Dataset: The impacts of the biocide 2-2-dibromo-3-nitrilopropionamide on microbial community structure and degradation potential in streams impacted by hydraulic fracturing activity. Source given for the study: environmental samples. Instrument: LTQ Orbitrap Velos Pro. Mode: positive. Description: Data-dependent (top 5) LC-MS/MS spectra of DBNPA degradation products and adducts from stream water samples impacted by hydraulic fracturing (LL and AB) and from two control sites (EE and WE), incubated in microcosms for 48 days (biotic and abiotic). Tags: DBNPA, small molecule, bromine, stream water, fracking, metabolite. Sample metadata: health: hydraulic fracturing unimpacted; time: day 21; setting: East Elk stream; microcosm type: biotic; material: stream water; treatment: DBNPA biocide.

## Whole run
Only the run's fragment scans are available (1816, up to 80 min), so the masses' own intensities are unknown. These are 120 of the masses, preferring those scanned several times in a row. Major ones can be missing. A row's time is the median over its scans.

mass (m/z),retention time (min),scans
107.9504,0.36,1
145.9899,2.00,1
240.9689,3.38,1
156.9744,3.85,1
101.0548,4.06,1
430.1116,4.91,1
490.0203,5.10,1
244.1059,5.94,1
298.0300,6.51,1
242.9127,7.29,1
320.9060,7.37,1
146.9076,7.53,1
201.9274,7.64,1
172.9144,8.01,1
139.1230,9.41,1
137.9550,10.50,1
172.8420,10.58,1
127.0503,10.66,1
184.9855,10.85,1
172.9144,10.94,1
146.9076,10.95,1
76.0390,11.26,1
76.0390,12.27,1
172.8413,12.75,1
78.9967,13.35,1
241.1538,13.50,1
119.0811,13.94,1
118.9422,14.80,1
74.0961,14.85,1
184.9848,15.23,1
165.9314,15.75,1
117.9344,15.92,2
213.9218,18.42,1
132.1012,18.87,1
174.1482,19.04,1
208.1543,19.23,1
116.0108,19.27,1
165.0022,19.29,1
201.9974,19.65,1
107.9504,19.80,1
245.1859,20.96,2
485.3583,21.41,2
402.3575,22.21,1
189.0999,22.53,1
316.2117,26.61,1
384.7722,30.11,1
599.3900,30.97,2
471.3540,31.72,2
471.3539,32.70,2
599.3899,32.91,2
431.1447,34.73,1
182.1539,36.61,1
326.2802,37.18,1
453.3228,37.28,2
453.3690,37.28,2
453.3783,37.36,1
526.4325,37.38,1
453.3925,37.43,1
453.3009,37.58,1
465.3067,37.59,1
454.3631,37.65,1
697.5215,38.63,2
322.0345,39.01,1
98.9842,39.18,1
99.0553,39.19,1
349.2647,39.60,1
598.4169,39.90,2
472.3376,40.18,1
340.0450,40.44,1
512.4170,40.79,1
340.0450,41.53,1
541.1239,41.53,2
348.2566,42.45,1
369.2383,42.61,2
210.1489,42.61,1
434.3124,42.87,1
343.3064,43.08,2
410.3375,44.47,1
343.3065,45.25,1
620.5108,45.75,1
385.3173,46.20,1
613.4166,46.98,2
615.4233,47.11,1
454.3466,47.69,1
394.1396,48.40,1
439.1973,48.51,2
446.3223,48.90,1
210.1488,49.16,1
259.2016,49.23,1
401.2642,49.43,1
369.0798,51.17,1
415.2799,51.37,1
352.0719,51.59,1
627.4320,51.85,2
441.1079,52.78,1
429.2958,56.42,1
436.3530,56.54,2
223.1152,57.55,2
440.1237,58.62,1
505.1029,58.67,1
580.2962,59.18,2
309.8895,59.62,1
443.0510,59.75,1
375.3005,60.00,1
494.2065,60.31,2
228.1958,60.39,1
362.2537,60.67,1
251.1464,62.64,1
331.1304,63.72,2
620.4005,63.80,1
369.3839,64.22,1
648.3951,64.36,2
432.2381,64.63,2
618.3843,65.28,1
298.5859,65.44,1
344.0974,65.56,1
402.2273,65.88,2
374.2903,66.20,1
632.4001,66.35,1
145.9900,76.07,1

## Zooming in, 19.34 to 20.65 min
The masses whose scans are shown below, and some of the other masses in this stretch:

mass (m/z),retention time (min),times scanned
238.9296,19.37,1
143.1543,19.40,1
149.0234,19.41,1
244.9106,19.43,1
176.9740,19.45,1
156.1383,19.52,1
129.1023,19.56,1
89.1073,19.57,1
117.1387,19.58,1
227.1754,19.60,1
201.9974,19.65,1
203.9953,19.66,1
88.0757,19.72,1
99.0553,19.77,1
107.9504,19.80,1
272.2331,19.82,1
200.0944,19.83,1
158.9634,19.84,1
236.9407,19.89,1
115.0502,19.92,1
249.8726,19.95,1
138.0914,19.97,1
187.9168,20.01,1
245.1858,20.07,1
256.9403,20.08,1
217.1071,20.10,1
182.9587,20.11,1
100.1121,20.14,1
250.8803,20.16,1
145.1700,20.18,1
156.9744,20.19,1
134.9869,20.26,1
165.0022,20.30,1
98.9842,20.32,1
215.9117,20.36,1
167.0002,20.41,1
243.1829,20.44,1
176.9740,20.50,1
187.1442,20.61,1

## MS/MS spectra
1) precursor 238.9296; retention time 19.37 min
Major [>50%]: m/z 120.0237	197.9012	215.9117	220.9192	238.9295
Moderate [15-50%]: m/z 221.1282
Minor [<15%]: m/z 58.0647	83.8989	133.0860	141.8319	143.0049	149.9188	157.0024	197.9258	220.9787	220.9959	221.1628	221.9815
Reads as inorganic or metal-containing ion. Estimated probability 0.80.

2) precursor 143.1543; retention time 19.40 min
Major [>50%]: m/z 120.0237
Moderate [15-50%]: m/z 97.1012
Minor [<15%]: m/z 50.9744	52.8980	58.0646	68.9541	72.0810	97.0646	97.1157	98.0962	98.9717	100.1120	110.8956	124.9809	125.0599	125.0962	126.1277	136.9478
Likely formula C8H18N2 ([M+H]+, ion C8H19N2+). Some main peaks are unassigned, so the spectrum may be mixed.

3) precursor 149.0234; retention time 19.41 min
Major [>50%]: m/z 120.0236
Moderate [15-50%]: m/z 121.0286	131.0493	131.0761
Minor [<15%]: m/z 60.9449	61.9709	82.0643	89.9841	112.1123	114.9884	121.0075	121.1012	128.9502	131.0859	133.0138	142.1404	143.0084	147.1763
Not annotated.

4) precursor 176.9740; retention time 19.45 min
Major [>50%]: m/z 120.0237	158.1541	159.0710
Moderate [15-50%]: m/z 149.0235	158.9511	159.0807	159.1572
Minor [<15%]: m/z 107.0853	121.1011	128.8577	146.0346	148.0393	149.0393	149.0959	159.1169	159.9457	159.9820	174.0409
Unassigned.

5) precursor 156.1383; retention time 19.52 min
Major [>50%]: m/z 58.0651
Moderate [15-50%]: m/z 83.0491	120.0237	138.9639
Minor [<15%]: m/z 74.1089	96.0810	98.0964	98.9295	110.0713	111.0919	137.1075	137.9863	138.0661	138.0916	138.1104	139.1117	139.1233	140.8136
Likely formula C9H17NO ([M+H]+, ion C9H18NO+). Estimated probability 0.99. Class: Piperidines.
Fragment ions: m/z 58.0651 C3H8N+ loss of C6H10O | m/z 83.0491 C5H7O+ loss of C4H11N | m/z 98.0964 C6H12N+ loss of C3H6O | m/z 139.1117 C9H15O+ loss of NH3
Ranked candidates for C9H17NO [M+H]+: Triacetonamine, CC1(C)CC(=O)CC(C)(C)N1 43% | 3-amino-3,5,5-trimethylcyclohexan-1-one, CC1(C)CC(=O)CC(C)(N)C1 6% | 6-amino-2,6-dimethylhept-2-en-4-one, CC(C)=CC(=O)CC(C)(C)N 3% | other 48%

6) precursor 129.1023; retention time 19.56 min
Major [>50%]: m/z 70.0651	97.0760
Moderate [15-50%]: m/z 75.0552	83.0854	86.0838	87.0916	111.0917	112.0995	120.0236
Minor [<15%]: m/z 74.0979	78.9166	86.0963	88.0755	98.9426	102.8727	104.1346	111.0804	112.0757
Likely formula C6H12N2O ([M+H]+, ion C6H13N2O+). Estimated probability 0.93.
Fragment ions: m/z 70.0651 C4H8N+ loss of C2H5NO | m/z 75.0552 C2H7N2O+ loss of C4H6 | m/z 86.0963 C5H12N+ loss of HNCO | m/z 87.0916 C4H11N2+ loss of C2H2O | m/z 88.0755 C4H10NO+ loss of C2H3N | m/z 97.0760 C5H9N2+ loss of CH4O | m/z 111.0917 C6H11N2+ loss of H2O | m/z 112.0757 C6H10NO+ loss of NH3

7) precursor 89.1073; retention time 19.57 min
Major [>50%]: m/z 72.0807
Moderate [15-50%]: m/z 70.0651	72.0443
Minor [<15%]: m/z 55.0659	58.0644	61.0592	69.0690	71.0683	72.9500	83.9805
Likely formula C4H12N2 ([M+H]+, ion C4H13N2+). Estimated probability 0.95.
Fragment ions: m/z 58.0644 C3H8N+ loss of CH5N | m/z 72.0807 C4H10N+ loss of NH3

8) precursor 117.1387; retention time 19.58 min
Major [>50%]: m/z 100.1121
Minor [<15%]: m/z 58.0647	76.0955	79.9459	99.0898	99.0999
Likely formula C6H16N2 ([M+H]+, ion C6H17N2+). Estimated probability 0.84.
Fragment ions: m/z 100.1121 C6H14N+ loss of NH3
Ranked candidates for C6H16N2 [M+H]+: 1,6-Hexanediamine, NCCCCCCN 8% | n1-Methylpentane-1,5-diamine, CNCCCCCN 4% | N'-propylpropane-1,3-diamine, CCCNCCCN 4% | other 84%

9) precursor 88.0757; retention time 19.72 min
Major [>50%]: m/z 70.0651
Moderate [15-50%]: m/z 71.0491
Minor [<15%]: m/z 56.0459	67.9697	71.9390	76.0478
Likely formula C4H9NO ([M+H]+, ion C4H10NO+). Estimated probability 0.94.
Fragment ions: m/z 70.0651 C4H8N+ loss of H2O | m/z 71.0491 C4H7O+ loss of NH3
Ranked candidates for C4H9NO [M+H]+: 3-iminobutan-2-ol, CC(=N)C(C)O 6% | 4-iminobutan-2-ol, CC(O)CC=N 6% | 4-iminobutan-1-ol, N=CCCCO 5% | other 83%

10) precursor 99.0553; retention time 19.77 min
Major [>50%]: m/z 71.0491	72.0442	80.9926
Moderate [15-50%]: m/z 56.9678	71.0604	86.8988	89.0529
Likely formula C4H6N2O ([M+H]+, ion C4H7N2O+). Some main peaks are unassigned, so the spectrum may be mixed.

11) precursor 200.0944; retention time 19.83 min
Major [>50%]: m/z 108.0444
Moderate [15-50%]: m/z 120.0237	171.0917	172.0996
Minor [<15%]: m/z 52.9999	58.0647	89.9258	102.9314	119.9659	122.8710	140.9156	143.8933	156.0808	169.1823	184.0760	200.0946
Neutral losses: CO to 172.0996.

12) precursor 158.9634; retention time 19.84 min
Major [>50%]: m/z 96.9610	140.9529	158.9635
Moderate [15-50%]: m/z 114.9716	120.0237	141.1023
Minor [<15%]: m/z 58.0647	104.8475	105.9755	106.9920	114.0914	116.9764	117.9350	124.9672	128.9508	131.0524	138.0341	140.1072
Reads as salt cluster ion. Estimated probability 0.80.

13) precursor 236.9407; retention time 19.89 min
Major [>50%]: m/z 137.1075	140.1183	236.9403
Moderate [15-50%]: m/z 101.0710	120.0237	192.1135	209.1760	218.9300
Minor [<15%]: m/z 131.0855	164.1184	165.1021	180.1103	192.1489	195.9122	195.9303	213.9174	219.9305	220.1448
Neutral losses: H2O to 218.9300.

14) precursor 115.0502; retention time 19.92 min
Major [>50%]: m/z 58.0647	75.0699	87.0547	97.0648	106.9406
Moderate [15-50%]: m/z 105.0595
Likely formula C4H6N2O2 ([M+H]+, ion C4H7N2O2+). Some main peaks are unassigned, so the spectrum may be mixed.

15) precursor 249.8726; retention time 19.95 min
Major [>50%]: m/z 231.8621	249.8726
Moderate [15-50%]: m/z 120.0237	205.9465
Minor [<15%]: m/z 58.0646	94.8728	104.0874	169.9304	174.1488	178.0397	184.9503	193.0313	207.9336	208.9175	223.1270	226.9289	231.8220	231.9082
Reads as inorganic or metal-containing ion. Estimated probability 0.80.

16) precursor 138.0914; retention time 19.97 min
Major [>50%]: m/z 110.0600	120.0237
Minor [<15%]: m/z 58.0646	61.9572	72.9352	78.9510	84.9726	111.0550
Tentative composition C8H12NO+. Some main peaks are unassigned, so the spectrum may be mixed.

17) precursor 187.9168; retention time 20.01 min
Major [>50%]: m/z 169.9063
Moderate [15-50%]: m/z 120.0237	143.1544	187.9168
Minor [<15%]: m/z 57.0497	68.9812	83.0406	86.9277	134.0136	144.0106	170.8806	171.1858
Neutral losses: H2O to 169.9063.

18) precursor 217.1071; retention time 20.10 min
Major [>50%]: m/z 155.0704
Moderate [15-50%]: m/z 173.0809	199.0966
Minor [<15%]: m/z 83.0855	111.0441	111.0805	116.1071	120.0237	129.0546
Tentative composition C10H17O5+. The call may need more than this one scan. Estimated probability 0.80.
Fragment ions: m/z 111.0441 C6H7O2+ | m/z 111.0805 C7H11O+ | m/z 155.0704 C8H11O3+ loss of C2H6O2 | m/z 173.0809 C8H13O4+ loss of C2H4O | m/z 199.0966 C10H15O4+ loss of H2O
Ranked candidates: bis(2-hydroxyethyl) hexanedioate, O=C(CCCCC(=O)OCCO)OCCO as [M+H-H2O]+ 10% | Lactone G (AA-DEG), O=C1CCCCC(=O)OCCOCCO1 as [M+H]+ 10% | 6-[2-(2-hydroxyethoxy)ethoxy]-6-oxohexanoic acid, O=C(O)CCCCC(=O)OCCOCCO as [M+H-H2O]+ 7% | other 73%

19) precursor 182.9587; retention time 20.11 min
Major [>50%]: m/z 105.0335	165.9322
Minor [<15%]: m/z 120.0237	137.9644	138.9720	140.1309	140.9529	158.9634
Reads as inorganic or metal-containing ion. Estimated probability 0.80.

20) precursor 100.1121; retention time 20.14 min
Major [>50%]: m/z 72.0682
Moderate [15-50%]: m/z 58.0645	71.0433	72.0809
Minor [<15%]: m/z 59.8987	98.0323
Likely formula C6H13N ([M+H]+, ion C6H14N+). Some main peaks are unassigned, so the spectrum may be mixed.

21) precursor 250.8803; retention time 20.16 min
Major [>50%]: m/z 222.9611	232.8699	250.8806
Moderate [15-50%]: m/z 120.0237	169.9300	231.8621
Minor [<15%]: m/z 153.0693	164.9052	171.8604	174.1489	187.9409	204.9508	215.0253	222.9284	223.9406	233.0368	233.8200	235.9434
Reads as inorganic or metal-containing ion. Estimated probability 0.80.

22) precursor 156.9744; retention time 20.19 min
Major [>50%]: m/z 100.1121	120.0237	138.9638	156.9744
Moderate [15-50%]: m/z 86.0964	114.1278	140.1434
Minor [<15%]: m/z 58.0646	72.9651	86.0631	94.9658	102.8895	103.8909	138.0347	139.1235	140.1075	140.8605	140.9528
Neutral losses: H2O to 138.9638.

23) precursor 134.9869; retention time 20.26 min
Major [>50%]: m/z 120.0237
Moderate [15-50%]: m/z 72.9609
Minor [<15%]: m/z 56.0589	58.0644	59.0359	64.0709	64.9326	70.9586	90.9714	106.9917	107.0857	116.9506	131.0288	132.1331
No confident match or formula.

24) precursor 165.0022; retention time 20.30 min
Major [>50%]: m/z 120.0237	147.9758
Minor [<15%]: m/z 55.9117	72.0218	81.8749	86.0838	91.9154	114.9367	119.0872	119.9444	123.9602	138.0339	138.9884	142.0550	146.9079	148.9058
Tentative composition C4H10BrN2+. Estimated probability 0.60.
Fragment ions: m/z 119.9444 C2H3BrN+ loss of C2H7N | m/z 147.9758 C4H7BrN+ loss of NH3

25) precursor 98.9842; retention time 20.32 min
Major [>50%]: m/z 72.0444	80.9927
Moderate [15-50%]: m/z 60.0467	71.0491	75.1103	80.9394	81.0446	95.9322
Not annotated.

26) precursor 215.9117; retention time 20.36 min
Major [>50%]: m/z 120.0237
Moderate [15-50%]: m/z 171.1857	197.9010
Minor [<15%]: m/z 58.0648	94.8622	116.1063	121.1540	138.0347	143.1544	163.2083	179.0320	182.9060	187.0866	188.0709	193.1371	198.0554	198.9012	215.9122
Neutral losses: H2O to 197.9010.

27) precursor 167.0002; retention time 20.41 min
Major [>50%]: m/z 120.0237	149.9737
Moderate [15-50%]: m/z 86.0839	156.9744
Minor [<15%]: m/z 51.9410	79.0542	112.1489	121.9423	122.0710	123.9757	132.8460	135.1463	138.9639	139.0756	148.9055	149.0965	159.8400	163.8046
Neutral losses: NH3 to 149.9737.

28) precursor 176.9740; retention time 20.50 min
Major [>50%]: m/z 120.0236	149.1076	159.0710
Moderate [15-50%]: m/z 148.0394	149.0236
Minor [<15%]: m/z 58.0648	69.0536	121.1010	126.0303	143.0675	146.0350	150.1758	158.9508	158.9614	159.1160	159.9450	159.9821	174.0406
No annotation.

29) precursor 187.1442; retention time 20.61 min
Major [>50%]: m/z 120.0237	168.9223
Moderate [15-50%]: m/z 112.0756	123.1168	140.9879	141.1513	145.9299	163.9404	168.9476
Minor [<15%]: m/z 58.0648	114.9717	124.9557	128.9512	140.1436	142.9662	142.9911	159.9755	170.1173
Tentative composition C9H19N2O2+. Some main peaks are unassigned, so the spectrum may be mixed.

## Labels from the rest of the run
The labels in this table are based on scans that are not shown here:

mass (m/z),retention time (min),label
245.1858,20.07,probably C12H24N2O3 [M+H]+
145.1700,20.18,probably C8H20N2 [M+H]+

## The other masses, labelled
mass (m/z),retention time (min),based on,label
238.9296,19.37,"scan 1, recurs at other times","probably an inorganic or metal-containing ion (perhaps background, or a peak's tail)"
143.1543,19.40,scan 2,probably C8H18N2 [M+H]+ (the spectrum may be mixed)
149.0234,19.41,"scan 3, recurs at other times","not assigned (perhaps background, or a peak's tail)"
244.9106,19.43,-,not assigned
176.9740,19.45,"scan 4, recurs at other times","not assigned (perhaps background, or a peak's tail)"
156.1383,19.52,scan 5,probably C9H17NO [M+H]+
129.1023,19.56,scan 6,probably C6H12N2O [M+H]+
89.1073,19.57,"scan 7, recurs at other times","probably C4H12N2 [M+H]+ (perhaps background, or a peak's tail)"
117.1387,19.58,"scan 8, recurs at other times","probably C6H16N2 [M+H]+ (perhaps background, or a peak's tail)"
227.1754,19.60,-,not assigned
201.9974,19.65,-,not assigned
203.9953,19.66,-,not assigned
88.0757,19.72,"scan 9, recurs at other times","probably C4H9NO [M+H]+ (perhaps background, or a peak's tail)"
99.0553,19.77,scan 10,probably C4H6N2O [M+H]+ (the spectrum may be mixed)
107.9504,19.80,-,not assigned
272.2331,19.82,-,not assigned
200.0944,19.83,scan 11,not assigned
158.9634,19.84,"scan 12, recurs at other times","probably a salt cluster ion (perhaps background, or a peak's tail)"
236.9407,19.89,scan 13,not assigned
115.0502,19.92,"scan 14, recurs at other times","probably C4H6N2O2 [M+H]+ (the spectrum may be mixed) (perhaps background, or a peak's tail)"
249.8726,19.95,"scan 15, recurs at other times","probably an inorganic or metal-containing ion (perhaps background, or a peak's tail)"
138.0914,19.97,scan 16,tentatively C8H12NO+ (the spectrum may be mixed)
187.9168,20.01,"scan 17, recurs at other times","not assigned (perhaps background, or a peak's tail)"
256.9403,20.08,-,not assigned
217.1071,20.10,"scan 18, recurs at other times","tentatively C10H17O5+ (perhaps background, or a peak's tail)"
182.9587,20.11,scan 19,probably an inorganic or metal-containing ion
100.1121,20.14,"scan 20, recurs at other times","probably C6H13N [M+H]+ (the spectrum may be mixed) (perhaps background, or a peak's tail)"
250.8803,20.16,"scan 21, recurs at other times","probably an inorganic or metal-containing ion (perhaps background, or a peak's tail)"
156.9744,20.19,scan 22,not assigned
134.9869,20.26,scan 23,not assigned
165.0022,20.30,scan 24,tentatively C4H10BrN2+
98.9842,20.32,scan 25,not assigned
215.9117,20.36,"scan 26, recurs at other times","not assigned (perhaps background, or a peak's tail)"
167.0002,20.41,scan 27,not assigned
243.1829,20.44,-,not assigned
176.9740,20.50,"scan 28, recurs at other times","not assigned (perhaps background, or a peak's tail)"
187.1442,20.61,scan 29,tentatively C9H19N2O2+ (the spectrum may be mixed)